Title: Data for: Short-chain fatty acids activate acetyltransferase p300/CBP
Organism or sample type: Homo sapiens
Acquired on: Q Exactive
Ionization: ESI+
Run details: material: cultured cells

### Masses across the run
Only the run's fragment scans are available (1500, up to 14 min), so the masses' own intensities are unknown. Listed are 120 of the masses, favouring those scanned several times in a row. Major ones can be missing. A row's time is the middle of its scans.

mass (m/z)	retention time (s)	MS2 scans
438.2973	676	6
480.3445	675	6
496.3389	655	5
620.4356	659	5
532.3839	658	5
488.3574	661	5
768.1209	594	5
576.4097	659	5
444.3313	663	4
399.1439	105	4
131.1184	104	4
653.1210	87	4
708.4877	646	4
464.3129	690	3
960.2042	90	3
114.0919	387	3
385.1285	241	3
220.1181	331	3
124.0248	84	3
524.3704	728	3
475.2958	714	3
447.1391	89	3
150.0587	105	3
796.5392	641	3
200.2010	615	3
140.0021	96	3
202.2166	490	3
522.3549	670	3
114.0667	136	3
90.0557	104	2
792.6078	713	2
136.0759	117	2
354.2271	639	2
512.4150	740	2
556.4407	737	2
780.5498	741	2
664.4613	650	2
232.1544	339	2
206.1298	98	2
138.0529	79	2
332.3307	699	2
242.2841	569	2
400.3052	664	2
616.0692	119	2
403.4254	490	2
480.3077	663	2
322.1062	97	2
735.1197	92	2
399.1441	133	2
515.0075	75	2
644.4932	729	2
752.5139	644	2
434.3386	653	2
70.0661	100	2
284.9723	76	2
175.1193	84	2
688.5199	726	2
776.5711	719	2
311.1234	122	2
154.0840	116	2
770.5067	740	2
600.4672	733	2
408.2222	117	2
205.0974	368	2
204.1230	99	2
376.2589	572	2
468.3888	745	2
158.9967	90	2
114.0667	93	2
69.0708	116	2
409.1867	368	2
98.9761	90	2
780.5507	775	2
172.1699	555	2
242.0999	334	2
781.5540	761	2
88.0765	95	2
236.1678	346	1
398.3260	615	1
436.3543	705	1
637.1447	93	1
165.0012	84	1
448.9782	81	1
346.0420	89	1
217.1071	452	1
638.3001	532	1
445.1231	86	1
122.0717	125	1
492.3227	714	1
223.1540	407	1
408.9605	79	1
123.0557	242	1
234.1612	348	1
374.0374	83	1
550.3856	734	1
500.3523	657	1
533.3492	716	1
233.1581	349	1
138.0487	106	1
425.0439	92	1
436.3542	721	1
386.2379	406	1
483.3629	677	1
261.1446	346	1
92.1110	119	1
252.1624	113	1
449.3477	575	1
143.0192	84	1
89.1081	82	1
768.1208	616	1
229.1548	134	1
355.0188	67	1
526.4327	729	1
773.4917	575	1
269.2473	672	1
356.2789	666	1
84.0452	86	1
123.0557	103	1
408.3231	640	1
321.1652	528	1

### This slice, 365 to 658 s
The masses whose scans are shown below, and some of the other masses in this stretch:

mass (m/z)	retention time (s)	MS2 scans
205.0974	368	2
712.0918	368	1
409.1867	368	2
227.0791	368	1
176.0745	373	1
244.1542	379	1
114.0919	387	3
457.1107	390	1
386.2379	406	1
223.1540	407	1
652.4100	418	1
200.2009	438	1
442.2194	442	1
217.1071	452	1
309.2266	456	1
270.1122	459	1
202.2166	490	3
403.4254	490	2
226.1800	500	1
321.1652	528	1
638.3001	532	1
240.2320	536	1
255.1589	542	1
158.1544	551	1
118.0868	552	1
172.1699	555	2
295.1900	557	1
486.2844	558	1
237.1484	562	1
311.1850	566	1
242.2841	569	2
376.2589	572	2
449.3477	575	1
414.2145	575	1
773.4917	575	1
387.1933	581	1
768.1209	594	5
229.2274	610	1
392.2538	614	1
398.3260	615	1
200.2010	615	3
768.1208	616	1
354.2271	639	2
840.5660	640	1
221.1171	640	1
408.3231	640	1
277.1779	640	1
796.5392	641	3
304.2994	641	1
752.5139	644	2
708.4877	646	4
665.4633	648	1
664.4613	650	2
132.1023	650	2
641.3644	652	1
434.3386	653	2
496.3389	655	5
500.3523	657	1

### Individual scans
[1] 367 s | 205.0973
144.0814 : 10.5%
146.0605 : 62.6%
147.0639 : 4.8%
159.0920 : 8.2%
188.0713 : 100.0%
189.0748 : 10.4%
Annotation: Neutral formula C11H12N2O2 ([M+H]+); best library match Tryptophan, SMILES NC(Cc1c[nH]c2ccccc12)C(=O)O. The spectrum does not separate it from O=C(O)CNCc1c[nH]c2ccccc12. Class: Organoheterocyclic compounds > Indoles and derivatives.

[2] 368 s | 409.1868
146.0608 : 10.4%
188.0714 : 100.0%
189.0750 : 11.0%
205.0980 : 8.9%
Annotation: Elutes with scan 1, and together they fit one molecule, C11H12N2O2, as [M+H]+ there and [2M+H]+ here. So this ion is probably C22H25N4O4+.

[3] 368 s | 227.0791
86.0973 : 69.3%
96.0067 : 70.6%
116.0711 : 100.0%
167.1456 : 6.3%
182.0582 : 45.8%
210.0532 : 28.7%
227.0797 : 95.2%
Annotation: Comes out with scan 1, and together they fit one molecule, C11H12N2O2, as [M+H]+ there and [M+Na]+ here. Losses from the precursor: NH3 to 210.0532, CH3NO to 182.0582. Tentatively Tryptophan, NC(Cc1c[nH]c2ccccc12)C(=O)O (C11H12N2O2, [M+Na]+). (p = 0.56).
Ranked candidates for C11H12N2O2 [M+Na]+:
Tryptophan, NC(Cc1c[nH]c2ccccc12)C(=O)O 0.56
other 0.44

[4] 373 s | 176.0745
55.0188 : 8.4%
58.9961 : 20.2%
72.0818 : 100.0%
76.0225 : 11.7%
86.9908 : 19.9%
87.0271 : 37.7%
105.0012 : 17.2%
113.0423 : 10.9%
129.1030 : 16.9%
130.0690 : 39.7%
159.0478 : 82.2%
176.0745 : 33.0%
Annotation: Likely formula C7H13NO2S ([M+H]+, ion C7H14NO2S+). (p = 0.99). Likely class: Carboxylic acids and derivatives.
Ranked candidates for C7H13NO2S [M+H]+:
2-propyl-1,3-thiazolidine-4-carboxylic acid, CCCC1NC(C(=O)O)CS1 0.42
2-propan-2-yl-1,3-thiazolidine-4-carboxylic acid, CC(C)C1NC(C(=O)O)CS1 0.15
other 0.43

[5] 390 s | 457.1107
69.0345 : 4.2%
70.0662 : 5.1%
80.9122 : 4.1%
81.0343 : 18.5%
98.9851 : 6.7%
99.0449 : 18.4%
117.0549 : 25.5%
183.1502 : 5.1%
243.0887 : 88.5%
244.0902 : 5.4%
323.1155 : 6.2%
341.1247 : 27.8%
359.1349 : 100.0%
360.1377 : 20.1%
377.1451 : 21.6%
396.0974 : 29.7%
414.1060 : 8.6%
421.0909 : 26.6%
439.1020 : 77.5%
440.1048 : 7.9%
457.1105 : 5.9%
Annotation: Level 2: flavin mononucleotide | C17H21N4O9P | [M+H]+ | Cc1cc2nc3c(=O)[nH]c(=O)nc-3n(CC(O)C(O)C(O)COP(=O)(O)O)c2cc1C. (Nucleosides, nucleotides, and analogues > Flavin nucleotides)

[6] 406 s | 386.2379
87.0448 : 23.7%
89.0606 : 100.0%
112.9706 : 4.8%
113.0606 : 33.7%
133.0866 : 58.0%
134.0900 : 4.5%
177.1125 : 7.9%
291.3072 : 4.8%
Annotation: Likely formula C16H32O9 ([M+NH4]+, ion C16H36NO9+). (p = 0.98)

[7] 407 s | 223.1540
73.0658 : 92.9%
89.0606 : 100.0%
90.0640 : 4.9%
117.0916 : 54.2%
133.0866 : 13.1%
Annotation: [M+H]+ of C10H22O5, probably 3,6,9,12-Tetraoxatetradecan-1-ol, CCOCCOCCOCCOCCO. (p = 0.80). Likely class: Organooxygen compounds.
Ranked candidates for C10H22O5 [M+H]+:
3,6,9,12-Tetraoxatetradecan-1-ol, CCOCCOCCOCCOCCO 0.80
other 0.20

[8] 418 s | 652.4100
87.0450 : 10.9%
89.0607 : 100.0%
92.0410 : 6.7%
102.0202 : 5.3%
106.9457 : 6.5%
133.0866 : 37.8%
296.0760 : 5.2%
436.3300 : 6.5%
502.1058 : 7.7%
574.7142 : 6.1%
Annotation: [M+NH4]+ of C28H58O15, probably HO-PEG14-OH, OCCOCCOCCOCCOCCOCCOCCOCCOCCOCCOCCOCCOCCOCCO. (p = 0.83). Likely class: Organooxygen compounds.
Ranked candidates for C28H58O15 [M+NH4]+:
HO-PEG14-OH, OCCOCCOCCOCCOCCOCCOCCOCCOCCOCCOCCOCCOCCOCCO 0.83
other 0.17

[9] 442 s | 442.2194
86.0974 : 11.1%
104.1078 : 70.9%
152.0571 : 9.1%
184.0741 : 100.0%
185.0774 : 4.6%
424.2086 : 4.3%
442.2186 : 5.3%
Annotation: Likely formula C18H36NO9P ([M+H]+, ion C18H37NO9P+). (p = 0.90) Likely class: Glycerophospholipids.

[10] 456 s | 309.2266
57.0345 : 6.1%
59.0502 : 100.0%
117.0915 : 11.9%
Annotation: Likely formula C15H32O6 ([M+H]+, ion C15H33O6+). (p = 0.98). Likely class: Organooxygen compounds.
Ranked candidates for C15H32O6 [M+H]+:
PPG (5), CC(O)COC(C)COC(C)COC(C)COC(C)CO 0.28
CC(O)COCC(C)OC(C)COCC(C)OC(C)CO 0.08
CC(O)COC(C)COCC(C)OCC(C)OCC(C)O 0.04
OCCCOCCCOCCCOCCCOCCCO 0.03
other 0.57

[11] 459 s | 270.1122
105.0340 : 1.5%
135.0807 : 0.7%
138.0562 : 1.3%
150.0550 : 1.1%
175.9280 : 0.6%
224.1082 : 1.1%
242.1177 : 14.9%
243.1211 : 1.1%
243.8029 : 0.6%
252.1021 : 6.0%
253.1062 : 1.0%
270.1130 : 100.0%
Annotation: Likely formula C16H15NO3 ([M+H]+, ion C16H16NO3+). (p = 0.92)

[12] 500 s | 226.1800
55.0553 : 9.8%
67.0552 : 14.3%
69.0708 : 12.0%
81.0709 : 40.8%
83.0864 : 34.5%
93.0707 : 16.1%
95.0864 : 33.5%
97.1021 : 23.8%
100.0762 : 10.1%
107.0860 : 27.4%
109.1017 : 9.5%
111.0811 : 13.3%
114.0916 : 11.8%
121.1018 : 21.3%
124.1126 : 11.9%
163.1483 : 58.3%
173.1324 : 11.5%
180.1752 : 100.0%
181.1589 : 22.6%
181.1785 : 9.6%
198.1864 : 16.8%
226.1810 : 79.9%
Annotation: Ion formula C13H24NO2+; adduct and structure open. (p = 1.00).
Ranked candidates:
13-amino-13-oxotridecanoic acid, NC(=O)CCCCCCCCCCCC(=O)O as [M+H-H2O]+ (in silico) 0.09
azacyclotetradecane-2,14-dione, O=C1CCCCCCCCCCCC(=O)N1 as [M+H]+ 0.03
12-(methylamino)-12-oxododecanoic acid, CNC(=O)CCCCCCCCCCC(=O)O as [M+H-H2O]+ 0.03
other 0.85

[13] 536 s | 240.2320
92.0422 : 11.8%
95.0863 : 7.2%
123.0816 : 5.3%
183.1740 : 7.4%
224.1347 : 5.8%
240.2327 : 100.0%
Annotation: Best ion formula, uncertain: C15H30NO+.

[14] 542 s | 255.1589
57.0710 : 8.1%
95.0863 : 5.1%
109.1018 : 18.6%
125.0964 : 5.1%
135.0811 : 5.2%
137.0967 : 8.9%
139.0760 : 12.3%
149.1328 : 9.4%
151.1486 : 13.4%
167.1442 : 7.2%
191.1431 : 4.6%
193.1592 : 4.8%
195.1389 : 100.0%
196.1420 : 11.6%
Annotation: Likely formula C14H22O4 ([M+H]+, ion C14H23O4+). (p = 0.91)

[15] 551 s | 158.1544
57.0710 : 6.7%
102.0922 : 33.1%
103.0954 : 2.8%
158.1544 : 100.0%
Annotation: Likely formula C9H19NO ([M+H]+, ion C9H20NO+). (p = 0.98)

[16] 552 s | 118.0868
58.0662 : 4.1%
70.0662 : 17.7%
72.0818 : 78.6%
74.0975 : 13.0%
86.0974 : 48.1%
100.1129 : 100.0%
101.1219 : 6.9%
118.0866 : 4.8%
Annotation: Losses from the precursor: CO2 to 74.0975, CH2O2 to 72.0818. Ion formula C5H12NO2+; adduct and structure open.

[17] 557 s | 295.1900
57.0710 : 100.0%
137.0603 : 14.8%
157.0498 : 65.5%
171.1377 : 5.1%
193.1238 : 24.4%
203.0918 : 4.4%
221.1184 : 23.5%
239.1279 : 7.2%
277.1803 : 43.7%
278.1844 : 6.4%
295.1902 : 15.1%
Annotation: Likely formula C17H26O4 ([M+H]+, ion C17H27O4+). (p = 0.95)

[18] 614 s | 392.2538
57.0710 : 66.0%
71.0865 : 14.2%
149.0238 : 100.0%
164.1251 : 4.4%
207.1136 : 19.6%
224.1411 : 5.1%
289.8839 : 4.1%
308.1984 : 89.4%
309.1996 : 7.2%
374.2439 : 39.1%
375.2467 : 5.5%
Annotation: Likely formula C21H33N3O4 ([M+H]+, ion C21H34N3O4+). (p = 0.86).
Ranked candidates for C21H33N3O4 [M+H]+:
CC(C)(C)C(=O)Nc1cc(NC(=O)C(C)(C)C)c(O)c(NC(=O)C(C)(C)C)c1 (in silico) 0.19
other 0.81

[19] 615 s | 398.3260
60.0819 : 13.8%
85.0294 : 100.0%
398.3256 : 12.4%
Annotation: Ion formula C23H44NO4+; adduct and structure open. (p = 0.96) Likely class: Fatty Acyls.

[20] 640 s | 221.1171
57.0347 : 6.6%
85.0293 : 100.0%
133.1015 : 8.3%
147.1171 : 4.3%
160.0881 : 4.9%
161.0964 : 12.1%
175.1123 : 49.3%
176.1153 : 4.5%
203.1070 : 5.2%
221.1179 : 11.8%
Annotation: Ion formula C13H17O3+; adduct and structure open. (p = 1.00)

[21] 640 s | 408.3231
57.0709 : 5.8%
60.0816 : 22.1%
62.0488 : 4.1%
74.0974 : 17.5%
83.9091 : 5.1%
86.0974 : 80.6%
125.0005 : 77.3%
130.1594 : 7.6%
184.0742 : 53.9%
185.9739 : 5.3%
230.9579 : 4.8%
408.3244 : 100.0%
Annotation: Ion formula C21H47NO4P+; adduct and structure open. (p = 0.96) Likely class: Organonitrogen compounds.

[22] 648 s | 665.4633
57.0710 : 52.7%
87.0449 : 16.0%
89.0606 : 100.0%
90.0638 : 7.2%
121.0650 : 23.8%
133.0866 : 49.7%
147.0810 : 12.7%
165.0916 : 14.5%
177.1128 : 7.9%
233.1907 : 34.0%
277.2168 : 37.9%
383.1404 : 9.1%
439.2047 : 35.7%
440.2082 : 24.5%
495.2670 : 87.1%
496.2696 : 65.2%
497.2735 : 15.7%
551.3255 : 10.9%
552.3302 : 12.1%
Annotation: Low-mass fragments fit 89.0606 C4H9O2+, 87.0449 C4H7O2+, 57.0710 C4H9+. Often a marker: 89.0606 (polyethylene glycol unit); isomers are possible. Formula: undetermined. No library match.

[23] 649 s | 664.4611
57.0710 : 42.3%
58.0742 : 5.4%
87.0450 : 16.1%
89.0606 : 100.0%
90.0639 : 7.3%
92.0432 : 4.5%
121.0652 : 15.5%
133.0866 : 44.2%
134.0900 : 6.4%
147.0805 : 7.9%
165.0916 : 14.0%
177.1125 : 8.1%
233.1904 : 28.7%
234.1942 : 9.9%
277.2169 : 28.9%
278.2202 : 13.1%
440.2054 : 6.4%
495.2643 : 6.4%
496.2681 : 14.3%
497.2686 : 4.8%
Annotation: Likely formula C34H62O11 ([M+NH4]+, ion C34H66NO11+). (p = 0.95).
Ranked candidates for C34H62O11 [M+NH4]+:
Oxtoxynol-10, CC(C)(C)CC(C)(C)c1ccc(OCCOCCOCCOCCOCCOCCOCCOCCOCCOCCO)cc1 0.48
CCCCCCCCc1ccc(OCCOCCOCCOCCOCCOCCOCCOCCOCCOCCO)cc1 0.10
other 0.42

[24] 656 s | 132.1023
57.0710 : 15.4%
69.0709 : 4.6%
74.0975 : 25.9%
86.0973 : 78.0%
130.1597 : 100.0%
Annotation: Losses from the precursor: CH2O2 to 86.0973, C2H5NO2 to 57.0710. Ion formula C6H14NO2+; adduct and structure open. (p = 1.00) Likely class: Carboxylic acids and derivatives.

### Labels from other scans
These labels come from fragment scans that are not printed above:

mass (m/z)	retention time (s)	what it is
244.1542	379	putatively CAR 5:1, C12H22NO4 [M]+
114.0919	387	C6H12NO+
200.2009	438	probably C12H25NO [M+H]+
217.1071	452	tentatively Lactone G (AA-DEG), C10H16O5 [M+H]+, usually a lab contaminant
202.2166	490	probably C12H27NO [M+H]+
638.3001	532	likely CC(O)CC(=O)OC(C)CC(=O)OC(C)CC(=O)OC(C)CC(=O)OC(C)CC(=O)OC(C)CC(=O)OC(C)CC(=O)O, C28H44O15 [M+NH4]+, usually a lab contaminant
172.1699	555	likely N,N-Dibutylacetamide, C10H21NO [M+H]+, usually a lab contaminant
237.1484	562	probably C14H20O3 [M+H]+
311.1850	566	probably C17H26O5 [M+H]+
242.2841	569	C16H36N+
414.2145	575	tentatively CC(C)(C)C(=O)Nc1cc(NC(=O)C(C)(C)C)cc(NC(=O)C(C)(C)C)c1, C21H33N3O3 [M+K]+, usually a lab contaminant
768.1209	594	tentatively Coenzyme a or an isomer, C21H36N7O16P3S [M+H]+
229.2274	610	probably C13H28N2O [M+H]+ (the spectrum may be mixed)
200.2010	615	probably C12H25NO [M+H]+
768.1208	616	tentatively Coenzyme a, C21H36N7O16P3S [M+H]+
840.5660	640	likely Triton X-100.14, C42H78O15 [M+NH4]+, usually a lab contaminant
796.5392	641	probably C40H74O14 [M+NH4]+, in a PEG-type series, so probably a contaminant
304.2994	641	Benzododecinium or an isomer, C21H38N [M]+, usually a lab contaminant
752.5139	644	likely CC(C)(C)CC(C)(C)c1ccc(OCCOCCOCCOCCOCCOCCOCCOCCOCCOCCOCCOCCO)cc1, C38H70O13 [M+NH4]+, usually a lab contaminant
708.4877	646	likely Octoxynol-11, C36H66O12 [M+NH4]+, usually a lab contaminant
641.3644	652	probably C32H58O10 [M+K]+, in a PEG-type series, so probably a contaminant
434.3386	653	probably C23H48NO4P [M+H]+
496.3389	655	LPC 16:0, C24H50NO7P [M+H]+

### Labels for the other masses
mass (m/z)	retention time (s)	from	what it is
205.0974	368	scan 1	putatively Tryptophan or an isomer, C11H12N2O2 [M+H]+
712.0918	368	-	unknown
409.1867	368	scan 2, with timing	probably [2M+H]+ of the molecule that gives 205.0974 (putatively Tryptophan or an isomer)
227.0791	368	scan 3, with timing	probably [M+Na]+ of the molecule that gives 205.0974 (putatively Tryptophan or an isomer)
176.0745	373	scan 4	probably C7H13NO2S [M+H]+
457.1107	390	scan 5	putatively flavin mononucleotide, C17H21N4O9P [M+H]+
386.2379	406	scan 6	probably C16H32O9 [M+NH4]+
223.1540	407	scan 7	likely 3,6,9,12-Tetraoxatetradecan-1-ol, C10H22O5 [M+H]+, usually a lab contaminant
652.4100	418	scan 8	likely HO-PEG14-OH, C28H58O15 [M+NH4]+, usually a lab contaminant
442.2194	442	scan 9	probably C18H36NO9P [M+H]+
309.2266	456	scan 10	probably C15H32O6 [M+H]+
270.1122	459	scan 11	probably C16H15NO3 [M+H]+
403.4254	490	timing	probably [2M+H]+ of the molecule that gives 202.2166 (C12H27NO)
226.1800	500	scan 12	C13H24NO2+
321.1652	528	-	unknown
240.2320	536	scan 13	tentatively C15H30NO+
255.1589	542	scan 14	probably C14H22O4 [M+H]+
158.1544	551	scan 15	probably C9H19NO [M+H]+
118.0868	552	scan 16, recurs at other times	probably C5H12NO2+ (perhaps background, or a peak's tail)
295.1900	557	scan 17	probably C17H26O4 [M+H]+
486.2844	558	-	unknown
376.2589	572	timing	probably [M+H]+ of the molecule that gives 414.2145 (C21H33N3O3), usually a lab contaminant
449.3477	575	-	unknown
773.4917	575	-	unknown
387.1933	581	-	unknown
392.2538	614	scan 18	probably C21H33N3O4 [M+H]+
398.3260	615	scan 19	C23H44NO4+
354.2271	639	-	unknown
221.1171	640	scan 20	C13H17O3+
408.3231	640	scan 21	C21H47NO4P+
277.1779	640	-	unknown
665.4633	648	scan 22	unknown
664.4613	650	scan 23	probably C34H62O11 [M+NH4]+, in a PEG-type series, so probably a contaminant
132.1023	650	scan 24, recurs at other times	C6H14NO2+ (perhaps background, or a peak's tail)
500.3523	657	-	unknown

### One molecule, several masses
- At 368 s, 3 masses probably come from one molecule, putatively Tryptophan or an isomer (C11H12N2O2): 205.0974 [M+H]+, 227.0791 [M+Na]+ and 409.1867 [2M+H]+.
- At 490 s, 2 masses probably come from one molecule, C12H27NO: 202.2166 [M+H]+ and 403.4254 [2M+H]+.
- At 575 s, 2 masses probably come from one molecule, tentatively CC(C)(C)C(=O)Nc1cc(NC(=O)C(C)(C)C)cc(NC(=O)C(C)(C)C)c1 (C21H33N3O3), usually a lab contaminant: 414.2145 [M+K]+ and 376.2589 [M+H]+.